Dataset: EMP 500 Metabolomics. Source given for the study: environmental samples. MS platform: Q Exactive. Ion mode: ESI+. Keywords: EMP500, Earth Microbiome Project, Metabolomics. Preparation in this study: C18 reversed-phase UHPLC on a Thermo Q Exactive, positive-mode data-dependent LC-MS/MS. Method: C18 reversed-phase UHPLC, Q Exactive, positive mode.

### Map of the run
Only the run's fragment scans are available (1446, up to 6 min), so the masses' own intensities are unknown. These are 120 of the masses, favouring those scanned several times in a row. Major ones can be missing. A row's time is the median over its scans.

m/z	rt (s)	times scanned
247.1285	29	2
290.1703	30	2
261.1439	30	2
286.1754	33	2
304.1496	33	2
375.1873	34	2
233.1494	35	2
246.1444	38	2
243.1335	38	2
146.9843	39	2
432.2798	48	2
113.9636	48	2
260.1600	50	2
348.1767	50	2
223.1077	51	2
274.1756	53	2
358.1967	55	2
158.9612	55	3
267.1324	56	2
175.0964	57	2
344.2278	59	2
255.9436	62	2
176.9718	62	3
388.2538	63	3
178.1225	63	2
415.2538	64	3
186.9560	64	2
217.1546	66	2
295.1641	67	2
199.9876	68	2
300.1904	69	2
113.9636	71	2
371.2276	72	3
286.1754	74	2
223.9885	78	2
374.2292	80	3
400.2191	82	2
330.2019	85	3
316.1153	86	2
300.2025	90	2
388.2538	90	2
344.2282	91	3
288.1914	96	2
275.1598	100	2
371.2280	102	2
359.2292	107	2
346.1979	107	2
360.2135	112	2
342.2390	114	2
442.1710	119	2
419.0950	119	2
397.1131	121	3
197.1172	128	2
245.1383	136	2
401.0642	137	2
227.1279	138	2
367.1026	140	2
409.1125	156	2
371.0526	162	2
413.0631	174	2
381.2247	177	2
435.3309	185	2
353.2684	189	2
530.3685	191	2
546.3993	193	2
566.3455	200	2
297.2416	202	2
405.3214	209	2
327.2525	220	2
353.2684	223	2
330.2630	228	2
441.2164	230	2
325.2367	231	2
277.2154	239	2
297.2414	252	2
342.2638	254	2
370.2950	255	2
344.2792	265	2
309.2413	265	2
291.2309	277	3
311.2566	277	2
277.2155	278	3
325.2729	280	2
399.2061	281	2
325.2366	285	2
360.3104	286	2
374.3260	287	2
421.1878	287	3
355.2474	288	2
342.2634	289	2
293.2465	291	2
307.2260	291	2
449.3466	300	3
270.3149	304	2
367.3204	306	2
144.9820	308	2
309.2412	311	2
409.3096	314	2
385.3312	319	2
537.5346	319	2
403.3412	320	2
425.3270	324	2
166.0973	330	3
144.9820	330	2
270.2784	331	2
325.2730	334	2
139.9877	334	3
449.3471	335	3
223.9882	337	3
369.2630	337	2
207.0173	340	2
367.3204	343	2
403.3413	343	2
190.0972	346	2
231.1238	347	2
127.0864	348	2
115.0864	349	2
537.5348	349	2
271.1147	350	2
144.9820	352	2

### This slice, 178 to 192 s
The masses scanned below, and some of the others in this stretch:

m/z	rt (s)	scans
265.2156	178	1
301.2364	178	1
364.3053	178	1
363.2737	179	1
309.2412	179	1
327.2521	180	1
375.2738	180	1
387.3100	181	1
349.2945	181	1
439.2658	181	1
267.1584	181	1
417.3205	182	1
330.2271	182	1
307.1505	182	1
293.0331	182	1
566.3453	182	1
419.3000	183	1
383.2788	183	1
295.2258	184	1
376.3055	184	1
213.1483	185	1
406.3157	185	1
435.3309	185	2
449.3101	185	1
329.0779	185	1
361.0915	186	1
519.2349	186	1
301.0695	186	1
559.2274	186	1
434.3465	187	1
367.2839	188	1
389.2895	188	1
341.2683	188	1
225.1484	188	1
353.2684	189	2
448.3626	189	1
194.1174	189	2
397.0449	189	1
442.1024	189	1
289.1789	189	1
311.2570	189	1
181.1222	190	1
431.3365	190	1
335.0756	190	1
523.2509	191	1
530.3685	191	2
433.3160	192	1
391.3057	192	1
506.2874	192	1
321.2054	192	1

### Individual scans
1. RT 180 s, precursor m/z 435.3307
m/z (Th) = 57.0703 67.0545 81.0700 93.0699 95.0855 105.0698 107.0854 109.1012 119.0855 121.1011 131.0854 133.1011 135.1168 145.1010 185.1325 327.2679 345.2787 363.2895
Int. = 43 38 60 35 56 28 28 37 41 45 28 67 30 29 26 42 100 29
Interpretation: Formula candidates: C23H47O7+ 0.69. The first would be C23H46O7 as [M+H]+. Under C23H47O7+: fragment formulas: 363.2895 C23H39O3+, 345.2787 C23H37O2+, 185.1325 C14H17+, 145.1010 C11H13+, 135.1168 C10H15+, 133.1011 C10H13+, 131.0854 C10H11+, 121.1011 C9H13+, 119.0855 C9H11+, 109.1012 C8H13+, 107.0854 C8H11+, 105.0698 C8H9+, 95.0855 C7H11+, 93.0699 C7H9+, 81.0700 C6H9+, 67.0545 C5H7+, 57.0703 C4H9+. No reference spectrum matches.

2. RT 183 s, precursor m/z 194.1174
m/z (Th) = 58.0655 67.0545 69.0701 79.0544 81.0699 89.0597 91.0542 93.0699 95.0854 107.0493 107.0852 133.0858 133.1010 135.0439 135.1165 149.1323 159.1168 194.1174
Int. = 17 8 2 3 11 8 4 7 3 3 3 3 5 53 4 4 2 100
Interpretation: The ion is C11H16NO2+.
Chance of each structure for C11H16NO2 [M]+: 0.15 (4-carboxyphenyl)methyl-trimethylazanium, C[N+](C)(C)Cc1ccc(C(=O)O)cc1; 0.85 something else
Fragment ions: m/z 58.0655 C3H8N+; m/z 67.0545 C5H7+; m/z 69.0701 C5H9+; m/z 79.0544 C6H7+; m/z 81.0699 C6H9+; m/z 91.0542 C7H7+; m/z 93.0699 C7H9+; m/z 95.0854 C7H11+ (loss of C4H5NO2); m/z 107.0493 C7H7O+ (loss of C4H9NO); m/z 107.0852 C8H11+ (loss of C3H5NO2); m/z 133.1010 C10H13+ (loss of CH3NO2); m/z 135.0439 C8H7O2+ (loss of C3H9N); m/z 135.1165 C10H15+ (loss of CHNO2); m/z 194.1174 C11H16NO2+ (precursor)

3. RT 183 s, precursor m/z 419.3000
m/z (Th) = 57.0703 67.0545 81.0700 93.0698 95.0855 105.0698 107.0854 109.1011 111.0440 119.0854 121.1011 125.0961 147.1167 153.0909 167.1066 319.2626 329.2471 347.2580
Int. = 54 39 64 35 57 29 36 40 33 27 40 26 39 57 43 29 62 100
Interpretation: Formula candidates: C22H43O7+ 0.80. The first would be C22H42O7 as [M+H]+. Under C22H43O7+: assigned product ions: 347.2580 C22H35O3+, 329.2471 C22H33O2+, 319.2626 C21H35O2+, 167.1066 C10H15O2+, 153.0909 C9H13O2+, 147.1167 C11H15+, 125.0961 C8H13O+, 121.1011 C9H13+, 119.0854 C9H11+, 111.0440 C6H7O2+, 109.1011 C8H13+, 107.0854 C8H11+, 105.0698 C8H9+, 95.0855 C7H11+, 93.0698 C7H9+, 81.0700 C6H9+, 67.0545 C5H7+, 57.0703 C4H9+. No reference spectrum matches.

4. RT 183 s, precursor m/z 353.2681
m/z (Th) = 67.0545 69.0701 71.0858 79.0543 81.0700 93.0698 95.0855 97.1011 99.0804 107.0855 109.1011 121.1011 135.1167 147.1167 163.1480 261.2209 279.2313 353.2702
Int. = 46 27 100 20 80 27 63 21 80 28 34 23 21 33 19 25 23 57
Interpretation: The ion is C21H37O4+.
Fragment ions: m/z 67.0545 C5H7+; m/z 69.0701 C5H9+; m/z 71.0858 C5H11+; m/z 79.0543 C6H7+; m/z 81.0700 C6H9+; m/z 93.0698 C7H9+; m/z 95.0855 C7H11+; m/z 97.1011 C7H13+; m/z 99.0804 C6H11O+; m/z 107.0855 C8H11+; m/z 109.1011 C8H13+; m/z 121.1011 C9H13+; m/z 135.1167 C10H15+; m/z 147.1167 C11H15+; m/z 163.1480 C12H19+; m/z 261.2209 C18H29O+ (loss of C3H8O3); m/z 279.2313 C18H31O2+ (loss of C3H6O2); m/z 353.2702 C21H37O4+ (precursor)

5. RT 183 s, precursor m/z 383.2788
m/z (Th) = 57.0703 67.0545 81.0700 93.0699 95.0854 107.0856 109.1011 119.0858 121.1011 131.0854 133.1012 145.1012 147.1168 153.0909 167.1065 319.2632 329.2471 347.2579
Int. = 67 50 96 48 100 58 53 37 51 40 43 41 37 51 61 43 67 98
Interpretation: The ion is C22H39O5+.
Fragment ions: m/z 57.0703 C4H9+; m/z 67.0545 C5H7+; m/z 81.0700 C6H9+; m/z 93.0699 C7H9+; m/z 95.0854 C7H11+; m/z 107.0856 C8H11+; m/z 109.1011 C8H13+; m/z 119.0858 C9H11+; m/z 121.1011 C9H13+; m/z 131.0854 C10H11+; m/z 133.1012 C10H13+; m/z 145.1012 C11H13+; m/z 147.1168 C11H15+; m/z 153.0909 C9H13O2+; m/z 167.1065 C10H15O2+; m/z 319.2632 C21H35O2+ (loss of CH2O2 + H2O); m/z 329.2471 C22H33O2+ (loss of 3 H2O); m/z 347.2579 C22H35O3+ (loss of 2 H2O)

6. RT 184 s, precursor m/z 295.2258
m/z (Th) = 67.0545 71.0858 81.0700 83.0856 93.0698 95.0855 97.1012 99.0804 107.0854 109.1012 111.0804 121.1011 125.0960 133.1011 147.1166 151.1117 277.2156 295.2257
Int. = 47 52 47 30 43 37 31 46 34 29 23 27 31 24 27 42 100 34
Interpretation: The ion is C18H31O3+.
Fragment ions: m/z 67.0545 C5H7+; m/z 71.0858 C5H11+; m/z 81.0700 C6H9+; m/z 83.0856 C6H11+; m/z 93.0698 C7H9+; m/z 95.0855 C7H11+; m/z 97.1012 C7H13+; m/z 99.0804 C6H11O+; m/z 107.0854 C8H11+; m/z 109.1012 C8H13+; m/z 111.0804 C7H11O+; m/z 121.1011 C9H13+; m/z 125.0960 C8H13O+; m/z 133.1011 C10H13+; m/z 147.1166 C11H15+; m/z 151.1117 C10H15O+; m/z 277.2156 C18H29O2+ (loss of H2O); m/z 295.2257 C18H31O3+ (precursor)

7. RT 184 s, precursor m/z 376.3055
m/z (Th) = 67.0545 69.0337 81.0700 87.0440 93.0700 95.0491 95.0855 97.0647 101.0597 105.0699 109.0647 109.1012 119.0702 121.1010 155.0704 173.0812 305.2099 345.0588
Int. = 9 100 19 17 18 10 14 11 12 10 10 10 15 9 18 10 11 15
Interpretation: Ion C20H42NO5+, likely [M+NH4]+ of C20H38O5; structure open.
Fragment ions: m/z 67.0545 C5H7+; m/z 69.0337 C4H5O+; m/z 81.0700 C6H9+; m/z 87.0440 C4H7O2+; m/z 93.0700 C7H9+; m/z 95.0491 C6H7O+; m/z 95.0855 C7H11+; m/z 97.0647 C6H9O+; m/z 101.0597 C5H9O2+; m/z 105.0699 C8H9+; m/z 109.0647 C7H9O+; m/z 109.1012 C8H13+; m/z 119.0702 C5H11O3+; m/z 121.1010 C9H13+; m/z 155.0704 C8H11O3+; m/z 173.0812 C8H13O4+

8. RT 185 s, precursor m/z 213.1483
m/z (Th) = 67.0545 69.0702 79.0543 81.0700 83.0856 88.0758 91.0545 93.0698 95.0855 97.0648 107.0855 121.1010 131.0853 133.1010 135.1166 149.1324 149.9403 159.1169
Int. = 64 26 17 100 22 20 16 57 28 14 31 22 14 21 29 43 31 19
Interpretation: The ion is C12H21O3+.
Fragment ions: m/z 67.0545 C5H7+; m/z 69.0702 C5H9+; m/z 79.0543 C6H7+; m/z 81.0700 C6H9+; m/z 83.0856 C6H11+; m/z 91.0545 C7H7+; m/z 93.0698 C7H9+; m/z 95.0855 C7H11+; m/z 97.0648 C6H9O+; m/z 107.0855 C8H11+; m/z 121.1010 C9H13+ (loss of C3H8O3); m/z 131.0853 C10H11+; m/z 133.1010 C10H13+; m/z 135.1166 C10H15+ (loss of C2H6O3); m/z 149.1324 C11H17+ (loss of CH2O2 + H2O); m/z 159.1169 C12H15+ (loss of 3 H2O)

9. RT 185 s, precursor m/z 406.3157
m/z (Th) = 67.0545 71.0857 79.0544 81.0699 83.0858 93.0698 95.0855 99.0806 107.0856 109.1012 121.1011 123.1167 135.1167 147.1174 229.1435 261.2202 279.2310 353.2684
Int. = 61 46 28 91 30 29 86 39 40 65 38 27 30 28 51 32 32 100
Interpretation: Ion C21H44NO6+, likely [M+NH4]+ of C21H40O6; structure open. Class: Fatty Acyls.
Fragment ions: m/z 67.0545 C5H7+; m/z 71.0857 C5H11+; m/z 79.0544 C6H7+; m/z 81.0699 C6H9+; m/z 83.0858 C6H11+; m/z 93.0698 C7H9+; m/z 95.0855 C7H11+; m/z 99.0806 C6H11O+; m/z 107.0856 C8H11+; m/z 109.1012 C8H13+; m/z 121.1011 C9H13+; m/z 123.1167 C9H15+; m/z 135.1167 C10H15+; m/z 147.1174 C11H15+; m/z 261.2202 C18H29O+; m/z 279.2310 C18H31O2+; m/z 353.2684 C21H37O4+ (loss of 2 H2O + NH3)

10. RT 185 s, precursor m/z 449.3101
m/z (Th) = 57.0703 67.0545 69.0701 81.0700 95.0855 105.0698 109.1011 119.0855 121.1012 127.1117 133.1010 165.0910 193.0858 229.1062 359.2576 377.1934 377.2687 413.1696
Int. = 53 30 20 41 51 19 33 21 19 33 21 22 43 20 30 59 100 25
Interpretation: Small ions: 133.1010 C10H13+, 121.1012 C9H13+, 119.0855 C9H11+, 109.1011 C8H13+, 105.0698 C8H9+, 95.0855 C7H11+, 81.0700 C6H9+, 69.0701 C5H9+, 67.0545 C5H7+, 57.0703 C4H9+. No confident formula. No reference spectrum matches.

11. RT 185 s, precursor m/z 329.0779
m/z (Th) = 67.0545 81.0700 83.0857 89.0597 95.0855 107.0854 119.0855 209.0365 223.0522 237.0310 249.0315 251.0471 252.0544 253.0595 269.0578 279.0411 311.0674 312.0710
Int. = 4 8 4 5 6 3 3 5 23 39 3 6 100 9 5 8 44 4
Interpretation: Ion formula probably C15H18ClO6+.
Fragment ions: m/z 67.0545 C5H7+; m/z 81.0700 C6H9+; m/z 89.0597 C4H9O2+; m/z 95.0855 C7H11+; m/z 209.0365 C11H10ClO2+; m/z 223.0522 C12H12ClO2+; m/z 237.0310 C12H10ClO3+ (loss of C3H8O3); m/z 251.0471 C13H12ClO3+ (loss of C2H6O3); m/z 252.0544 C13H13ClO3+•; m/z 269.0578 C13H14ClO4+ (loss of C2H4O2); m/z 279.0411 C14H12ClO4+; m/z 311.0674 C15H16ClO5+ (loss of H2O)

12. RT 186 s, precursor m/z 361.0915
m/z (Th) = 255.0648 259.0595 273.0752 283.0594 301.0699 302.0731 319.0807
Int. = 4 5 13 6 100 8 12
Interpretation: Ion C18H17O8+, likely [M+H]+ of C18H16O8; structure open.
Fragment ions: m/z 255.0648 C15H11O4+; m/z 259.0595 C14H11O5+; m/z 273.0752 C15H13O5+ (loss of C3H4O3); m/z 283.0594 C16H11O5+ (loss of C2H6O3); m/z 301.0699 C16H13O6+ (loss of C2H4O2); m/z 319.0807 C16H15O7+ (loss of C2H2O)

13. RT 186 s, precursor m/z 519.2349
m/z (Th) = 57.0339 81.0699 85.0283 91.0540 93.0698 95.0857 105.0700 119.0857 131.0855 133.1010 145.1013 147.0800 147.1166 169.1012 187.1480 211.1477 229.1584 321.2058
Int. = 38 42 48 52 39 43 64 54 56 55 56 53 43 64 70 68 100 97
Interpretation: Small ions: 169.1012 C13H13+, 147.1166 C11H15+, 145.1013 C11H13+, 133.1010 C10H13+, 131.0855 C10H11+, 119.0857 C9H11+, 105.0700 C8H9+, 95.0857 C7H11+, 93.0698 C7H9+, 91.0540 C7H7+, 85.0283 C4H5O2+, 81.0699 C6H9+, 57.0339 C3H5O+. Commonly read as 91.0540 (benzyl or tropylium), though other structures fit. Formula candidates: C31H35O7+ 0.25. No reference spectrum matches.

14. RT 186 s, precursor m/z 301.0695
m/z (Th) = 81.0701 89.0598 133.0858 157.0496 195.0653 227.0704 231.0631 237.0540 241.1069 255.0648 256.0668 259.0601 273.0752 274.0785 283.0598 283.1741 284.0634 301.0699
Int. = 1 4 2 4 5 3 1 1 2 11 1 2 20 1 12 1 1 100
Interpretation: The ion is C16H13O6+.
Fragment ions: m/z 227.0704 C14H11O3+ (loss of C2H2O3); m/z 237.0540 C15H9O3+ (loss of CH2O2 + H2O); m/z 255.0648 C15H11O4+ (loss of CH2O2); m/z 259.0601 C14H11O5+ (loss of C2H2O); m/z 273.0752 C15H13O5+ (loss of CO); m/z 283.0598 C16H11O5+ (loss of H2O); m/z 301.0699 C16H13O6+ (precursor)

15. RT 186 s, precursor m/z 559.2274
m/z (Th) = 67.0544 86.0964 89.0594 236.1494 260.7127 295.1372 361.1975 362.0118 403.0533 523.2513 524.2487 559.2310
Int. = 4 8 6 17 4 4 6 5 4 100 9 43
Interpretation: Losses from the precursor: HCl to 523.2513. Small ions: 89.0594 C4H9O2+, 86.0964 C5H12N+. No confident formula. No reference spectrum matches.

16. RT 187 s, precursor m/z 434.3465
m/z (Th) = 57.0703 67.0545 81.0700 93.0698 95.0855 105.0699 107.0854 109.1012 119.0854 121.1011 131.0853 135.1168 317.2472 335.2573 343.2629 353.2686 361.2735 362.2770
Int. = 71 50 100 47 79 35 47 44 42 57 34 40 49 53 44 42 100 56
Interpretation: Small ions: 135.1168 C10H15+, 131.0853 C10H11+, 121.1011 C9H13+, 119.0854 C9H11+, 109.1012 C8H13+, 107.0854 C8H11+, 105.0699 C8H9+, 95.0855 C7H11+, 93.0698 C7H9+, 81.0700 C6H9+, 67.0545 C5H7+, 57.0703 C4H9+. Formula candidates: C23H48NO6+ 0.42. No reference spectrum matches.

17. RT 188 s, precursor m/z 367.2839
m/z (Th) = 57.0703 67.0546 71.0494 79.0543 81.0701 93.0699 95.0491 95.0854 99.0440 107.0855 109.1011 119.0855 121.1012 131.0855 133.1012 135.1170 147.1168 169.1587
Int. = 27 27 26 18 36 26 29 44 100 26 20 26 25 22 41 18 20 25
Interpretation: Probably FA 22:3;O2, C22H38O4, as [M+H]+.
Fragment ions: m/z 57.0703 C4H9+; m/z 67.0546 C5H7+; m/z 71.0494 C4H7O+; m/z 79.0543 C6H7+; m/z 81.0701 C6H9+; m/z 93.0699 C7H9+; m/z 95.0491 C6H7O+; m/z 95.0854 C7H11+; m/z 99.0440 C5H7O2+; m/z 107.0855 C8H11+; m/z 109.1011 C8H13+; m/z 119.0855 C9H11+; m/z 121.1012 C9H13+; m/z 131.0855 C10H11+; m/z 133.1012 C10H13+; m/z 135.1170 C10H15+; m/z 147.1168 C11H15+; m/z 169.1587 C11H21O+

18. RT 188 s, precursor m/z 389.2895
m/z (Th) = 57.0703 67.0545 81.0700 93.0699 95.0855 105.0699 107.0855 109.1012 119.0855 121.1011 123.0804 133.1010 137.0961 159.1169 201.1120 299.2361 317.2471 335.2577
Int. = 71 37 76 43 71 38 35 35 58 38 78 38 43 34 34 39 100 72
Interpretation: Elutes with scan 9, and together they fit one molecule, C21H40O6, as [M+NH4]+ there and [M+H]+ here. That would make the ion C21H41O6+.
Fragment ions: m/z 57.0703 C4H9+; m/z 67.0545 C5H7+; m/z 81.0700 C6H9+; m/z 93.0699 C7H9+; m/z 95.0855 C7H11+; m/z 105.0699 C8H9+; m/z 107.0855 C8H11+; m/z 109.1012 C8H13+; m/z 119.0855 C9H11+; m/z 121.1011 C9H13+; m/z 123.0804 C8H11O+; m/z 133.1010 C10H13+; m/z 137.0961 C9H13O+; m/z 159.1169 C12H15+; m/z 201.1120 C10H17O4+; m/z 299.2361 C21H31O+; m/z 317.2471 C21H33O2+; m/z 335.2577 C21H35O3+ (loss of 3 H2O)

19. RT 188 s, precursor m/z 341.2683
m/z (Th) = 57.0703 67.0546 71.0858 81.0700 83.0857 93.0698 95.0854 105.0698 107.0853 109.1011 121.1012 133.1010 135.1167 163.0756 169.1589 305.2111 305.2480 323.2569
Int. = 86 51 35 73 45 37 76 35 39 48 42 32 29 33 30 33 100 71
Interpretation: Tentatively the lipid FA 20:2;O2 (C20H36O4, [M+H]+).
Fragment ions: m/z 57.0703 C4H9+; m/z 67.0546 C5H7+; m/z 71.0858 C5H11+; m/z 81.0700 C6H9+; m/z 83.0857 C6H11+; m/z 93.0698 C7H9+; m/z 95.0854 C7H11+; m/z 105.0698 C8H9+; m/z 107.0853 C8H11+; m/z 109.1011 C8H13+; m/z 121.1012 C9H13+; m/z 133.1010 C10H13+; m/z 135.1167 C10H15+; m/z 163.0756 C10H11O2+; m/z 169.1589 C11H21O+; m/z 305.2480 C20H33O2+ (loss of 2 H2O); m/z 323.2569 C20H35O3+ (loss of H2O)

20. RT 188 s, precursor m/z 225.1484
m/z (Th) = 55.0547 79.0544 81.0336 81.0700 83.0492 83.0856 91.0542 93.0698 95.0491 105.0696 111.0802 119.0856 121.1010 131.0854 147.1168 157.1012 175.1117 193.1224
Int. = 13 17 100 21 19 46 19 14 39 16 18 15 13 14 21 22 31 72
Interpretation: Ion C13H21O3+, likely [M+H]+ of C13H20O3; structure open.
Chance of each structure for C13H20O3 [M+H]+: 0.18 methyl 8-(furan-2-yl)octanoate, COC(=O)CCCCCCCc1ccco1; 0.82 something else
Fragment ions: m/z 55.0547 C4H7+; m/z 79.0544 C6H7+; m/z 81.0336 C5H5O+; m/z 81.0700 C6H9+; m/z 83.0492 C5H7O+; m/z 83.0856 C6H11+; m/z 91.0542 C7H7+; m/z 93.0698 C7H9+; m/z 95.0491 C6H7O+; m/z 105.0696 C8H9+; m/z 111.0802 C7H11O+; m/z 119.0856 C9H11+; m/z 121.1010 C9H13+; m/z 131.0854 C10H11+; m/z 147.1168 C11H15+ (loss of C2H6O3); m/z 157.1012 C12H13+; m/z 175.1117 C12H15O+; m/z 193.1224 C12H17O2+ (loss of CH4O)

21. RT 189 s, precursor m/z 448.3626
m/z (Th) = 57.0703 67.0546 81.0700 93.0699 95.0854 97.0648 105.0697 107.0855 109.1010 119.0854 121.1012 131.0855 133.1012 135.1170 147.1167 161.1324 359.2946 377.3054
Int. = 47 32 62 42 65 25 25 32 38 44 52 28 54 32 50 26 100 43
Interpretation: Ion formula probably C24H50NO6+. Another ion of the same compound would help confirm this.
Fragment ions: m/z 57.0703 C4H9+; m/z 67.0546 C5H7+; m/z 81.0700 C6H9+; m/z 93.0699 C7H9+; m/z 95.0854 C7H11+; m/z 97.0648 C6H9O+; m/z 105.0697 C8H9+; m/z 107.0855 C8H11+; m/z 109.1010 C8H13+; m/z 119.0854 C9H11+; m/z 121.1012 C9H13+; m/z 131.0855 C10H11+; m/z 133.1012 C10H13+; m/z 135.1170 C10H15+; m/z 147.1167 C11H15+; m/z 161.1324 C12H17+; m/z 359.2946 C24H39O2+; m/z 377.3054 C24H41O3+

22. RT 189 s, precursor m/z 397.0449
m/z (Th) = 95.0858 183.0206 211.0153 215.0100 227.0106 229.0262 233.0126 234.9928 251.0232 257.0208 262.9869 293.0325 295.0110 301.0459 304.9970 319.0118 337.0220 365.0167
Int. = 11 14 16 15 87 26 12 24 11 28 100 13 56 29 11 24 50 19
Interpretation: Losses from the precursor: C6H10O5 to 234.9928. Small ions: 95.0858 C7H11+. Formula candidates: C14H13N4O8S+ 0.16. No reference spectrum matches.

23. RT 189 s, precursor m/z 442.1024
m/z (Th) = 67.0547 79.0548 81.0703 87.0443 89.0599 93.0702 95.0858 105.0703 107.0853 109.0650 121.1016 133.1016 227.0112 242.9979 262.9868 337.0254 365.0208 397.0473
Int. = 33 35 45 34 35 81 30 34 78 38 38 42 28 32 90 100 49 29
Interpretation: Losses from the precursor: C2H7N to 397.0473. Small ions: 133.1016 C10H13+, 121.1016 C9H13+, 109.0650 C7H9O+, 107.0853 C8H11+, 105.0703 C8H9+, 95.0858 C7H11+, 93.0702 C7H9+, 89.0599 C4H9O2+, 87.0443 C4H7O2+, 81.0703 C6H9+, 79.0548 C6H7+, 67.0547 C5H7+. Commonly read as 89.0599 (polyethylene glycol unit), though other structures fit. No confident formula. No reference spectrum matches.

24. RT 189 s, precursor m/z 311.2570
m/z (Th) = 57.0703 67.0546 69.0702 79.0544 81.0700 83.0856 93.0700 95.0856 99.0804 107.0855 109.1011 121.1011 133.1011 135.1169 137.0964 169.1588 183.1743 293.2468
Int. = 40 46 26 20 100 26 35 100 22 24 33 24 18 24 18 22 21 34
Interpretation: The ion is C19H35O3+.
Fragment ions: m/z 57.0703 C4H9+; m/z 67.0546 C5H7+; m/z 69.0702 C5H9+; m/z 79.0544 C6H7+; m/z 81.0700 C6H9+; m/z 83.0856 C6H11+; m/z 93.0700 C7H9+; m/z 95.0856 C7H11+; m/z 99.0804 C6H11O+; m/z 107.0855 C8H11+; m/z 109.1011 C8H13+; m/z 121.1011 C9H13+; m/z 133.1011 C10H13+; m/z 135.1169 C10H15+; m/z 137.0964 C9H13O+; m/z 169.1588 C11H21O+; m/z 183.1743 C12H23O+; m/z 293.2468 C19H33O2+ (loss of H2O)

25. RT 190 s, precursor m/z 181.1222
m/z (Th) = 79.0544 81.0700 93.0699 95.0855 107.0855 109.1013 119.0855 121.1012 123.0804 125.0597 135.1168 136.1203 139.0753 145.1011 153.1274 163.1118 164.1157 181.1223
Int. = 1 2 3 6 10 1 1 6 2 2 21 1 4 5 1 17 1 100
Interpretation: [M+H]+ of Dihydroactinidiolide (C11H16O2); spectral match. CC1(C)CCCC2(C)OC(=O)C=C12 Isomers are not excluded. Belongs to Benzofurans.
Fragment ions: m/z 79.0544 C6H7+; m/z 81.0700 C6H9+; m/z 93.0699 C7H9+ (loss of C4H8O2); m/z 95.0855 C7H11+ (loss of C4H6O2); m/z 107.0855 C8H11+ (loss of C3H6O2); m/z 109.1013 C8H13+ (loss of C3H4O2); m/z 119.0855 C9H11+ (loss of C2H6O2); m/z 121.1012 C9H13+ (loss of C2H4O2); m/z 123.0804 C8H11O+ (loss of C3H6O); m/z 125.0597 C7H9O2+ (loss of C4H8); m/z 135.1168 C10H15+ (loss of CH2O2); m/z 139.0753 C8H11O2+ (loss of C3H6); m/z 145.1011 C11H13+ (loss of 2 H2O); m/z 153.1274 C10H17O+ (loss of CO); m/z 163.1118 C11H15O+ (loss of H2O); m/z 181.1223 C11H17O2+ (precursor)

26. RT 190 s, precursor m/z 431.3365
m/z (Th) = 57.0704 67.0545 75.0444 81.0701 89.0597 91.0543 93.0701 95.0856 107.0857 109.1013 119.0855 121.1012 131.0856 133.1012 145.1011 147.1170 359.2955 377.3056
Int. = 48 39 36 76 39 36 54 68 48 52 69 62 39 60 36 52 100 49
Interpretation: Ion C24H47O6+, likely [M+H]+ of C24H46O6; structure open.
Fragment ions: m/z 57.0704 C4H9+; m/z 67.0545 C5H7+; m/z 75.0444 C3H7O2+; m/z 81.0701 C6H9+; m/z 91.0543 C7H7+; m/z 93.0701 C7H9+; m/z 95.0856 C7H11+; m/z 107.0857 C8H11+; m/z 109.1013 C8H13+; m/z 119.0855 C9H11+; m/z 121.1012 C9H13+; m/z 131.0856 C10H11+; m/z 133.1012 C10H13+; m/z 145.1011 C11H13+; m/z 147.1170 C11H15+; m/z 359.2955 C24H39O2+; m/z 377.3056 C24H41O3+ (loss of 3 H2O)

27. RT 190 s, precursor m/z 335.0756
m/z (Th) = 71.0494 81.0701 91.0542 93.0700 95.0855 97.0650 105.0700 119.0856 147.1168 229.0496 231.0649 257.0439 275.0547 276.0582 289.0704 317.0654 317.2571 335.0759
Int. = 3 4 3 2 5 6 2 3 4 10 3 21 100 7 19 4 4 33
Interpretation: Ion C16H15O8+, likely [M+H]+ of C16H14O8; structure open.
Fragment ions: m/z 97.0650 C6H9O+; m/z 229.0496 C13H9O4+; m/z 257.0439 C14H9O5+ (loss of C2H6O3); m/z 275.0547 C14H11O6+ (loss of C2H4O2); m/z 289.0704 C15H13O6+ (loss of CH2O2); m/z 335.0759 C16H15O8+ (precursor)

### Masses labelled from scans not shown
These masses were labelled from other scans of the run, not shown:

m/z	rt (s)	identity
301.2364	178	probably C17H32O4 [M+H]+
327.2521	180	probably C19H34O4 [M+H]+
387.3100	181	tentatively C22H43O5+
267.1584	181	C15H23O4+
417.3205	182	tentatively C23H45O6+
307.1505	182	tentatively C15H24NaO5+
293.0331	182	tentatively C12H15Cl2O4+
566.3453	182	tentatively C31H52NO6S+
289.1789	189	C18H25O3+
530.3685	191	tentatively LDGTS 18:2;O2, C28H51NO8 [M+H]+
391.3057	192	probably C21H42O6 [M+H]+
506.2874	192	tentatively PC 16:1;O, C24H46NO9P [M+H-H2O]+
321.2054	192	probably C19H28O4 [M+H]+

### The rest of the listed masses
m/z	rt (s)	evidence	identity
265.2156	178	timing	probably [M+H-2H2O]+ of the molecule that gives 301.2364 (C17H32O4)
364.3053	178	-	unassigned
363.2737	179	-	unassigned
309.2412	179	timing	probably [M+H-H2O]+ of the molecule that gives 327.2521 (C19H34O4)
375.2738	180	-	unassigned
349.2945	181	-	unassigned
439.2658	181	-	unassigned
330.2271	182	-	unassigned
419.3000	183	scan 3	unassigned
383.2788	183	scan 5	C22H39O5+
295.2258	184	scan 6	C18H31O3+
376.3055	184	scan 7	probably C20H38O5 [M+NH4]+
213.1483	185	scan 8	C12H21O3+
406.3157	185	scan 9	probably C21H40O6 [M+NH4]+
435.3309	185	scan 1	unassigned
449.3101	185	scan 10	unassigned
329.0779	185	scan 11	tentatively C15H18ClO6+
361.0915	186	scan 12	probably C18H16O8 [M+H]+
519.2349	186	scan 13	unassigned
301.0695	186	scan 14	C16H13O6+
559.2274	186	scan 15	unassigned
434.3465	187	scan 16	unassigned
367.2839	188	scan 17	likely FA 22:3;O2, C22H38O4 [M+H]+
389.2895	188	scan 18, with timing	probably [M+H]+ of the molecule that gives 406.3157 (C21H40O6)
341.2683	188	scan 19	tentatively FA 20:2;O2, C20H36O4 [M+H]+
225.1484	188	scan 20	probably C13H20O3 [M+H]+
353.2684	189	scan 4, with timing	probably [M+H-2H2O]+ of the molecule that gives 406.3157 (C21H40O6)
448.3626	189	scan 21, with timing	probably [M+NH4]+ of the molecule that gives 431.3365 (C24H46O6)
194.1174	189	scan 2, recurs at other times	C11H16NO2+ (perhaps background, or a peak's tail)
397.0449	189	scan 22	unassigned
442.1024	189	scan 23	unassigned
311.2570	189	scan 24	C19H35O3+
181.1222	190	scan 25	putatively Dihydroactinidiolide, C11H16O2 [M+H]+
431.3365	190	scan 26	probably C24H46O6 [M+H]+
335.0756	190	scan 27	probably C16H14O8 [M+H]+
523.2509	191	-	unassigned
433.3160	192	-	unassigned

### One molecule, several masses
- At 178 s, 2 masses probably come from one molecule, C17H32O4: 301.2364 [M+H]+ and 265.2156 [M+H-2H2O]+.
- At 180 s, 2 masses probably come from one molecule, C19H34O4: 327.2521 [M+H]+ and 309.2412 [M+H-H2O]+.
- At 185 s, 3 masses probably come from one molecule, C21H40O6: 406.3157 [M+NH4]+, 389.2895 [M+H]+ and 353.2684 [M+H-2H2O]+.
- At 190 s, 2 masses probably come from one molecule, C24H46O6: 431.3365 [M+H]+ and 448.3626 [M+NH4]+.